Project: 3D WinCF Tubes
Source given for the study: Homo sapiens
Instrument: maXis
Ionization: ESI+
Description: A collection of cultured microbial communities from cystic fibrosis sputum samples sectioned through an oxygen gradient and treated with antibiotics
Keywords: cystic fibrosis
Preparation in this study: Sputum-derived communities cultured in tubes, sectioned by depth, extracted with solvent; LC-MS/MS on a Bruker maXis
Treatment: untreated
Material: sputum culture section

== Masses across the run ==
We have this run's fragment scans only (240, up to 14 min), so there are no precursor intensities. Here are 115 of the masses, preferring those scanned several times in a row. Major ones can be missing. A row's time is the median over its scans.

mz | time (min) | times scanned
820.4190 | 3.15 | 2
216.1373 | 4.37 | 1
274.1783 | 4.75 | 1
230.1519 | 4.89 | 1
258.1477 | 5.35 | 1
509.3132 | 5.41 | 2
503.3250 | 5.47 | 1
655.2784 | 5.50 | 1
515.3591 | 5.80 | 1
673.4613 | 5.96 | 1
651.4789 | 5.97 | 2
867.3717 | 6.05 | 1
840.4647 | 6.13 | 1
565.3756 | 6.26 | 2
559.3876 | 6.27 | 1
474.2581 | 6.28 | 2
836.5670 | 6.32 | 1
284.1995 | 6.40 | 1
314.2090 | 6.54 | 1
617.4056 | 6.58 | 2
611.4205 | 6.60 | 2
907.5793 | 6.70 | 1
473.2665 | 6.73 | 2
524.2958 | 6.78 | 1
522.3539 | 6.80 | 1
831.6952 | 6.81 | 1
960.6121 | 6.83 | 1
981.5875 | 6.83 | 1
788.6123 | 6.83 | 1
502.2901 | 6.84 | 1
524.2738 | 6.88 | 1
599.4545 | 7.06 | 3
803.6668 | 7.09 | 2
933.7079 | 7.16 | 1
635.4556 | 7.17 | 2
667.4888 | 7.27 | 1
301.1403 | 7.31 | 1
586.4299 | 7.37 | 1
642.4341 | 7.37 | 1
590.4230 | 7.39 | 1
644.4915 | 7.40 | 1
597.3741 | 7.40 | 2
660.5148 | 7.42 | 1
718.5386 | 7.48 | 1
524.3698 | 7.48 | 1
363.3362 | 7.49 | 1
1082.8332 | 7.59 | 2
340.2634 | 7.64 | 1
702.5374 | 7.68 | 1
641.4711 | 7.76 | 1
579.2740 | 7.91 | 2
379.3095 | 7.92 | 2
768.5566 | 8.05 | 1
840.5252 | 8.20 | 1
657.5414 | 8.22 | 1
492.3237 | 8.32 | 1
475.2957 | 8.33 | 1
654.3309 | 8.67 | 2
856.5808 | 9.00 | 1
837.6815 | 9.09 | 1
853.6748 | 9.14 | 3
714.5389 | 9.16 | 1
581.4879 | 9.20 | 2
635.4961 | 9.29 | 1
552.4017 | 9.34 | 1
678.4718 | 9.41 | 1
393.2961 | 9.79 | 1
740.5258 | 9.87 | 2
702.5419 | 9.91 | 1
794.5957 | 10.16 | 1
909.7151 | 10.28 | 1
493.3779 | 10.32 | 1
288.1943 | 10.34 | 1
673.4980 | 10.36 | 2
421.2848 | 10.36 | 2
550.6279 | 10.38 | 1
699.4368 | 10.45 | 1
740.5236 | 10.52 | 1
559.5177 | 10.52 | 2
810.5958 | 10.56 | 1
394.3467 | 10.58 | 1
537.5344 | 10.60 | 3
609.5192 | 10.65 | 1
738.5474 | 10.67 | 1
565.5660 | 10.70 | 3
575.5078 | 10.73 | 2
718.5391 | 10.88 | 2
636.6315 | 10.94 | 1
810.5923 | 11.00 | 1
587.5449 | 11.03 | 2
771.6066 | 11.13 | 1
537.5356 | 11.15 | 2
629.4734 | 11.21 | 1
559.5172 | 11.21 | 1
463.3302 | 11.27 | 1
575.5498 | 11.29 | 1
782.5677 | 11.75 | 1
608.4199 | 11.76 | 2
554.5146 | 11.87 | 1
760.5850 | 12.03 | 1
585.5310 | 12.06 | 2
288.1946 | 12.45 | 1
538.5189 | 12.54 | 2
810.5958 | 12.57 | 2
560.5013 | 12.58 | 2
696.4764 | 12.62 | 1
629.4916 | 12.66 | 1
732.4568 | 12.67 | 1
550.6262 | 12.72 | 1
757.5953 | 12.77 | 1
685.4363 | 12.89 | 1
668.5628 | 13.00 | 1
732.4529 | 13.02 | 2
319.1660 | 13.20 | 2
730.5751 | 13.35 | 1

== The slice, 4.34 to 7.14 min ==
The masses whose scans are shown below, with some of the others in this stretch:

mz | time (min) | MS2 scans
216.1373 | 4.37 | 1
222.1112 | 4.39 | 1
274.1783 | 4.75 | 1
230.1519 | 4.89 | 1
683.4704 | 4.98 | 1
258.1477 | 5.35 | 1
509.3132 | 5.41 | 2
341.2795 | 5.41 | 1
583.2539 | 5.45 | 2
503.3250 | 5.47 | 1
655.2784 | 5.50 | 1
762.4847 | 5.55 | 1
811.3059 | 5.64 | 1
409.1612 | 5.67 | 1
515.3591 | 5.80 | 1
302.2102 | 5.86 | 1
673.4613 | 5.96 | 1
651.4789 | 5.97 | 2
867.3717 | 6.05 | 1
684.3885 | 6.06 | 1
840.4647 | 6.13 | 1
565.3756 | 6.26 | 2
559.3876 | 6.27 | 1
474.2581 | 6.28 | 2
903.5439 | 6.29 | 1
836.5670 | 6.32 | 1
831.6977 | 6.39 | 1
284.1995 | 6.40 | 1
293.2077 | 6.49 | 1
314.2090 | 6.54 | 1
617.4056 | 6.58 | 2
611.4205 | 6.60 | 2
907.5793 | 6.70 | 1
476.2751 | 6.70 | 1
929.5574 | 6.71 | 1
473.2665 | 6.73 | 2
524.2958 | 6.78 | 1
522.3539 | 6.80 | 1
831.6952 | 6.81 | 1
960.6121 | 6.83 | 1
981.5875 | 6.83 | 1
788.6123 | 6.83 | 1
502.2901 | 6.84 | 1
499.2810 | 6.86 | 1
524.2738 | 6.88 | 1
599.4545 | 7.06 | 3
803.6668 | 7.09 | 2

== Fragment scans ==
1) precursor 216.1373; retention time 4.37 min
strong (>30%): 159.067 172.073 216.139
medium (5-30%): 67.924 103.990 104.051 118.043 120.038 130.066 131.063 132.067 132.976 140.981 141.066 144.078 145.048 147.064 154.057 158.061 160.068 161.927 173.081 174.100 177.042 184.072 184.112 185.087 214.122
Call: Ion C14H18NO+, likely [M+H]+ of C14H17NO; structure open.

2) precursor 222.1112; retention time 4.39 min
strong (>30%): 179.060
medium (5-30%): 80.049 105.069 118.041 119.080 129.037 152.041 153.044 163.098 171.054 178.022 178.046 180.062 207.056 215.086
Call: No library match. No formula scored well. Fragments with one fitting formula: 80.049 C5H6N+.

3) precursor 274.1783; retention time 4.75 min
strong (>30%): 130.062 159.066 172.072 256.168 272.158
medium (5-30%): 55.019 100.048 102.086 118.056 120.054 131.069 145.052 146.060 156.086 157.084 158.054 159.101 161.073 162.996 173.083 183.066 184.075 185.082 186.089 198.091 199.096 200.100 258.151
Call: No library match. No formula scored well. Mass differences fit H2O to 256.168. Fragments with one fitting formula: 55.019 C3H3O+.

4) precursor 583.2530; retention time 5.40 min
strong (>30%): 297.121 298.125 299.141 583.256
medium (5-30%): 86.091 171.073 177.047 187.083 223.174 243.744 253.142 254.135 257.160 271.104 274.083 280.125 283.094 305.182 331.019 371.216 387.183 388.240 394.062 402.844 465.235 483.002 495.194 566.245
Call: Best ion formula, uncertain: C33H35N4O6+. Estimated probability 0.69.
Peak formulas, by exact mass:
- 583.256: precursor
- 388.240: C25H30N3O+
- 299.141: C22H19O+
- 297.121: C17H17N2O3+
- 271.104: C10H15N4O5+
- 257.160: C11H21N4O3+
- 254.135: C8H20N3O6+
- 253.142: C14H21O4+
- 187.083: C6H11N4O3+

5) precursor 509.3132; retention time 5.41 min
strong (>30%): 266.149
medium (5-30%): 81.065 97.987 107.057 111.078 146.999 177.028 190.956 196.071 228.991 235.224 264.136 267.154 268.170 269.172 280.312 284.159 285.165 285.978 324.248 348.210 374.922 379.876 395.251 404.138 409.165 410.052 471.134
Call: The ion is C32H42N2NaO2+. This ion alone may not settle the call. Estimated probability 0.94.
Peak formulas, by exact mass:
- 285.165: C22H21+
- 284.159: C16H23NNaO2+
- 268.170: C18H22NO+
- 266.149: C16H21NNaO+
- 196.071: C11H11NNaO+
- 111.078: C5H12NaO+
- 107.057: C4H8N2Na+

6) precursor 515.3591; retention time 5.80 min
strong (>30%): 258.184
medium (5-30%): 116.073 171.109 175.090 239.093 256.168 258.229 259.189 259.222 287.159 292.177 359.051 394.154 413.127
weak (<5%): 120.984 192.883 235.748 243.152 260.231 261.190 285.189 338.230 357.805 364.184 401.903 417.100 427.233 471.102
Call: Best ion formula, uncertain: C34H47N2O2+. A better scan would help confirm this. Estimated probability 0.68.
Peak formulas, by exact mass:
- 258.184: C17H24NO+
- 256.168: C17H22NO+

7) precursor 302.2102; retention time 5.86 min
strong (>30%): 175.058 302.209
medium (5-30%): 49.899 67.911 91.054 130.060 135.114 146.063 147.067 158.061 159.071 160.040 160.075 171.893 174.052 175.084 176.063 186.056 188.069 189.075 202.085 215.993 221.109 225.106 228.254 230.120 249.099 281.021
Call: Ion C19H28NO2+, likely [M+H]+ of C19H27NO2; structure open. Much of the strong signal is not assigned to this ion.

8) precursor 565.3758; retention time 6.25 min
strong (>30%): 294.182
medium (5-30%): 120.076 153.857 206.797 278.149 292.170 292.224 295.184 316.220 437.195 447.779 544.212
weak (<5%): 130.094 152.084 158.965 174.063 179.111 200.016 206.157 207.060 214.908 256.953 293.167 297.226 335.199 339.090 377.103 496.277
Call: Best ion formula, uncertain: C36H50N2NaO2+. This ion alone may not settle the call. Estimated probability 0.82.
Peak formulas, by exact mass:
- 292.170: C20H22NO+
- 278.149: C17H21NNaO+

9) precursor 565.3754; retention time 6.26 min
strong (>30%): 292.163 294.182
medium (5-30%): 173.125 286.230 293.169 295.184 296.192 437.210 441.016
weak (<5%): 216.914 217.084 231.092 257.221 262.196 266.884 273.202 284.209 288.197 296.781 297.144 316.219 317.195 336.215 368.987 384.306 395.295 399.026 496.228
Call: Best ion formula, uncertain: C36H50N2NaO2+. This ion alone may not settle the call. Estimated probability 0.83.
Peak formulas, by exact mass:
- 395.295: C27H39O2+
- 317.195: C20H26N2Na+
- 231.092: C16H11N2+

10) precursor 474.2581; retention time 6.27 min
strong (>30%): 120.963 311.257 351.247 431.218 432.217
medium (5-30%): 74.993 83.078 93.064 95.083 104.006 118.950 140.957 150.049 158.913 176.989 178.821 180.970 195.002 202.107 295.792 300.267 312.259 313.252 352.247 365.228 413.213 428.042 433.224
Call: Probably LPE 16:1, C21H42NO7P, as [M+Na]+. Estimated probability 0.75.
Peak formulas, by exact mass:
- 431.218: C19H37NaO7P+ (loss of C2H5N)
- 351.247: C19H36NaO4+
- 300.267: C19H35NNa+
- 202.107: C9H16NO4+
- 195.002: C3H9NaO6P+
- 140.957: CH2O6P+

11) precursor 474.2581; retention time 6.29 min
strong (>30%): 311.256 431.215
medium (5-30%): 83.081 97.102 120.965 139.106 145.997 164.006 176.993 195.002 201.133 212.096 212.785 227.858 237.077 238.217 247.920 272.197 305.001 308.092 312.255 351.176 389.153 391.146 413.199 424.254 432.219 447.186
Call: Probably LPE 16:1, C21H42NO7P, as [M+Na]+. Estimated probability 0.75.
Peak formulas, by exact mass:
- 431.215: C19H37NaO7P+ (loss of C2H5N)
- 238.217: C15H28NO+
- 195.002: C3H9NaO6P+
- 145.997: C2H6NNaO3P+
- 97.102: C7H13+

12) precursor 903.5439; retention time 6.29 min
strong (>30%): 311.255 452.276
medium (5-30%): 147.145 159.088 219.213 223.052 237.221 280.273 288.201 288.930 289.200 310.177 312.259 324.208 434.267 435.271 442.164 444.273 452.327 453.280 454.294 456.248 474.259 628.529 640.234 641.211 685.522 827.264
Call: Elutes with scan 10, and together they fit one molecule, C21H42NO7P, as [M+Na]+ there and [2M+H]+ here. The ion is then C42H85N2O14P2+.
Peak formulas, by exact mass:
- 311.255: C19H35O3+
- 289.200: C15H29O5+
- 237.221: C16H29O+

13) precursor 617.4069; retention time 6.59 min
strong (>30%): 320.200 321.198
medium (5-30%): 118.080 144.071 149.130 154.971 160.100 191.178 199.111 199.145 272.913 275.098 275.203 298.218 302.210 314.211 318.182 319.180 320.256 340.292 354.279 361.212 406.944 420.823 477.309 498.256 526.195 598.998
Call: Ion C40H54N2NaO2+, likely [2M+Na]+ of C20H27NO; structure open. This ion alone may not settle the call. Estimated probability 0.71.
Peak formulas, by exact mass:
- 477.309: C33H42NaO+
- 354.279: C24H36NO+
- 319.180: C21H23N2O+
- 314.211: C20H28NO2+
- 199.111: C14H15O+
- 191.178: C14H23+

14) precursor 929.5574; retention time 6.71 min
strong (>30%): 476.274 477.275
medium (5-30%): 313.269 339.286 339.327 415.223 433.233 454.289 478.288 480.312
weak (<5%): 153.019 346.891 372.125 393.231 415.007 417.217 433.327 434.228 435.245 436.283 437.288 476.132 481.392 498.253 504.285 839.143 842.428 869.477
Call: Best ion formula, uncertain: C42H88N2NaO14P2+. Estimated probability 0.60.
Peak formulas, by exact mass:
- 339.327: C22H43O2+

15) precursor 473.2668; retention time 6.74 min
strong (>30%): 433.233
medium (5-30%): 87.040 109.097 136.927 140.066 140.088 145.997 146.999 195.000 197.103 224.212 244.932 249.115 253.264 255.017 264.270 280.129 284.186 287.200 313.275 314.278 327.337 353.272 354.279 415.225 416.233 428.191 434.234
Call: Best ion formula, uncertain: C22H43NaO7P+. This ion alone may not settle the call.

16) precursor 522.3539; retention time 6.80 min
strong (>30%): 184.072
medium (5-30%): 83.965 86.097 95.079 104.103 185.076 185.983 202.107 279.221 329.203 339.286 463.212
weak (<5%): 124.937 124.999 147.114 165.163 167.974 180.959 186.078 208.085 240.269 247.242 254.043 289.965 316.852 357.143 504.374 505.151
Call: The ion is C26H53NO7P+. Estimated probability 0.99. Likely class: Glycerophospholipids.
Peak formulas, by exact mass:
- 339.286: C21H39O3+
- 247.242: C18H31+
- 240.269: C16H34N+
- 202.107: C9H16NO4+
- 165.163: C12H21+
- 124.999: C2H6O4P+
- 86.097: C5H12N+

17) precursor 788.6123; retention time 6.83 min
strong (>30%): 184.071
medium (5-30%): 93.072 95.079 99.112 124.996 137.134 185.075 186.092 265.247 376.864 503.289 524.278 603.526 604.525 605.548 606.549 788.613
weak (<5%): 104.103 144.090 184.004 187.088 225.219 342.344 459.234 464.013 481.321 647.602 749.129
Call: Lipid: PC 36:1 (C44H86NO8P, [M+H]+). Sum composition; the individual chains are not resolved.
Peak formulas, by exact mass:
- 788.613: precursor
- 605.548: C39H73O4+
- 604.525: C38H70NO4+
- 225.219: C15H29O+
- 186.092: C12H12NO+

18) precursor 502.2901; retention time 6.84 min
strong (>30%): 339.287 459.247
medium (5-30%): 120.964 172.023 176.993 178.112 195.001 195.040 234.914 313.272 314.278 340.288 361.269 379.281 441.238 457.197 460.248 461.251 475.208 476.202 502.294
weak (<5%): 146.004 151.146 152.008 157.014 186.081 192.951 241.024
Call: Tentative: LPE 18:1 (C23H46NO7P, [M+Na]+). The chain is known only by its carbons and double bonds. (lysophosphatidylethanolamine).
Peak formulas, by exact mass:
- 502.294: precursor
- 459.247: C21H41NaO7P+ (loss of C2H5N)
- 441.238: C21H39NaO6P+ (loss of C2H7NO)
- 379.281: C21H40NaO4+
- 195.001: C3H9NaO6P+

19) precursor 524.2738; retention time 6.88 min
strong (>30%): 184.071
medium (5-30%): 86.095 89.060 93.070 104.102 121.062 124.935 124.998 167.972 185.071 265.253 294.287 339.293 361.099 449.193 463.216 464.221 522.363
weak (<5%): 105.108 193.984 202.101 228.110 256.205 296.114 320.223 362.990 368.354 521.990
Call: Elutes with scan 18, and the two masses fit one molecule, C23H46NO7P, as [M+Na]+ there and [M+2Na-H]+ here. Going by this scan only: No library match. No formula scored well. Fragments with one fitting formula: 93.070 C7H9+, 89.060 C4H9O2+.

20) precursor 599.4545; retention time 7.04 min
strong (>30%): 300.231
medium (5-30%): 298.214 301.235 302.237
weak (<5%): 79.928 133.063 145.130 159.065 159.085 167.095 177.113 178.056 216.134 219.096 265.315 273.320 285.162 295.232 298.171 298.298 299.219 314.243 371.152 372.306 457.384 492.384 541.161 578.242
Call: Best ion formula, uncertain: C40H59N2O2+. Estimated probability 0.78.
Peak formulas, by exact mass:
- 300.231: C20H30NO+
- 298.214: C20H28NO+

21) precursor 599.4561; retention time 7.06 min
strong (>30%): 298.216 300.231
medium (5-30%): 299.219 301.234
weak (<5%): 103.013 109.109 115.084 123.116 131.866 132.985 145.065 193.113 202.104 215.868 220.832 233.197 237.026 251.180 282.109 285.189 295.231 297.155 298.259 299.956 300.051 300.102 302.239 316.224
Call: Best ion formula, uncertain: C40H59N2O2+. Estimated probability 0.78.
Peak formulas, by exact mass:
- 300.231: C20H30NO+
- 298.216: C20H28NO+

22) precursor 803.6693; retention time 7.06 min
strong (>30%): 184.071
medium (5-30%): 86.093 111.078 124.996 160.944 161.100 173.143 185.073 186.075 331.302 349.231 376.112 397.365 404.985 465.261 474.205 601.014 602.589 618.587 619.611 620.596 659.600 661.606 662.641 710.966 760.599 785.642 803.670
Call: Best ion formula, uncertain: C45H92N2O7P+.
Peak formulas, by exact mass:
- 803.670: precursor
- 662.641: C43H84NO3+
- 620.596: C40H78NO3+
- 619.611: C40H79N2O2+
- 618.587: C37H81NO3P+
- 397.365: C25H49O3+

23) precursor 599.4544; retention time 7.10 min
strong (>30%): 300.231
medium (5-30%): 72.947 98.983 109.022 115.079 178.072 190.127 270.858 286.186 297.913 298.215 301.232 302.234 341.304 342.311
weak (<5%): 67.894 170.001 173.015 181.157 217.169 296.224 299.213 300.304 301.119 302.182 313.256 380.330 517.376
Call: Best ion formula, uncertain: C40H59N2O2+. A better scan would help confirm this. Estimated probability 0.76.
Peak formulas, by exact mass:
- 380.330: C27H42N+
- 301.119: C21H17O2+
- 300.231: C20H30NO+
- 298.215: C20H28NO+
- 217.169: C14H21N2+
- 181.157: C12H21O+

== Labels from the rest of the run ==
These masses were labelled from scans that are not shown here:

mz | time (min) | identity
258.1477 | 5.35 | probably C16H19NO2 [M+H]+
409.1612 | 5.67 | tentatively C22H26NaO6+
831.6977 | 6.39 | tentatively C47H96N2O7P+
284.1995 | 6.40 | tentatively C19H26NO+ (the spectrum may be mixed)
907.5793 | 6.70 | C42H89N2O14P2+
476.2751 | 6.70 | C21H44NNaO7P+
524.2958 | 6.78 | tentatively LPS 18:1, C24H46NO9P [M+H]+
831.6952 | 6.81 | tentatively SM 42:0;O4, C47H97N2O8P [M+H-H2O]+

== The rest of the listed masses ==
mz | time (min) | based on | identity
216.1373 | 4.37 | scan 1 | probably C14H17NO [M+H]+
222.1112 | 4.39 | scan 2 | unknown
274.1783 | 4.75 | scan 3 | unknown
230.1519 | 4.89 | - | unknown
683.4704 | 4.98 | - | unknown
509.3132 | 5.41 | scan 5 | probably C32H42N2NaO2+
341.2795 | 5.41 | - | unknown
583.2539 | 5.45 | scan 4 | tentatively C33H35N4O6+
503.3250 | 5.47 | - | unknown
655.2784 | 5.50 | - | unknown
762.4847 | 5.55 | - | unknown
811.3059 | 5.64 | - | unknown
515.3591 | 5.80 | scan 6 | tentatively C34H47N2O2+
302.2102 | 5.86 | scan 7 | probably C19H27NO2 [M+H]+ (the spectrum may be mixed)
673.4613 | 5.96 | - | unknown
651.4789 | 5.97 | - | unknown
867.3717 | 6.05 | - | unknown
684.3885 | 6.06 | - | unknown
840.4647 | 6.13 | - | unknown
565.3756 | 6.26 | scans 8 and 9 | tentatively C36H50N2NaO2+
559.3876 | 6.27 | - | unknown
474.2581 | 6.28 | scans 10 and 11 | likely LPE 16:1, C21H42NO7P [M+Na]+
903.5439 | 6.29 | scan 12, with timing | probably [2M+H]+ of the molecule that gives 474.2581 (likely LPE 16:1)
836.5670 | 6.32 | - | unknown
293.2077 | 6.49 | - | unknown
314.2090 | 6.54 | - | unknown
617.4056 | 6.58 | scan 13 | probably C20H27NO [2M+Na]+
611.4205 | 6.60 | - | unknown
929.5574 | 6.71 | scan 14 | tentatively C42H88N2NaO14P2+
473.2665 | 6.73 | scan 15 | tentatively C22H43NaO7P+
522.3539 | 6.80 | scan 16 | C26H53NO7P+
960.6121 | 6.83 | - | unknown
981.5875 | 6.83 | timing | probably [2M+Na]+ of the molecule that gives 502.2901 (tentatively LPE 18:1 or an isomer)
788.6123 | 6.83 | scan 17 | PC 36:1, C44H86NO8P [M+H]+
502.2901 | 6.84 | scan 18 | tentatively LPE 18:1 or an isomer, C23H46NO7P [M+Na]+
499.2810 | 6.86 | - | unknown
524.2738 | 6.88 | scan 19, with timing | probably [M+2Na-H]+ of the molecule that gives 502.2901 (tentatively LPE 18:1 or an isomer)
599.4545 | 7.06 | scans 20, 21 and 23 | tentatively C40H59N2O2+
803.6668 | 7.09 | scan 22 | tentatively C45H92N2O7P+

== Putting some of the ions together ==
- At 6.28 min, 2 masses probably come from one molecule, likely LPE 16:1 (C21H42NO7P): 474.2581 [M+Na]+ and 903.5439 [2M+H]+.
- At 6.84 min, 3 masses probably come from one molecule, tentatively LPE 18:1 or an isomer (C23H46NO7P): 502.2901 [M+Na]+, 524.2738 [M+2Na-H]+ and 981.5875 [2M+Na]+.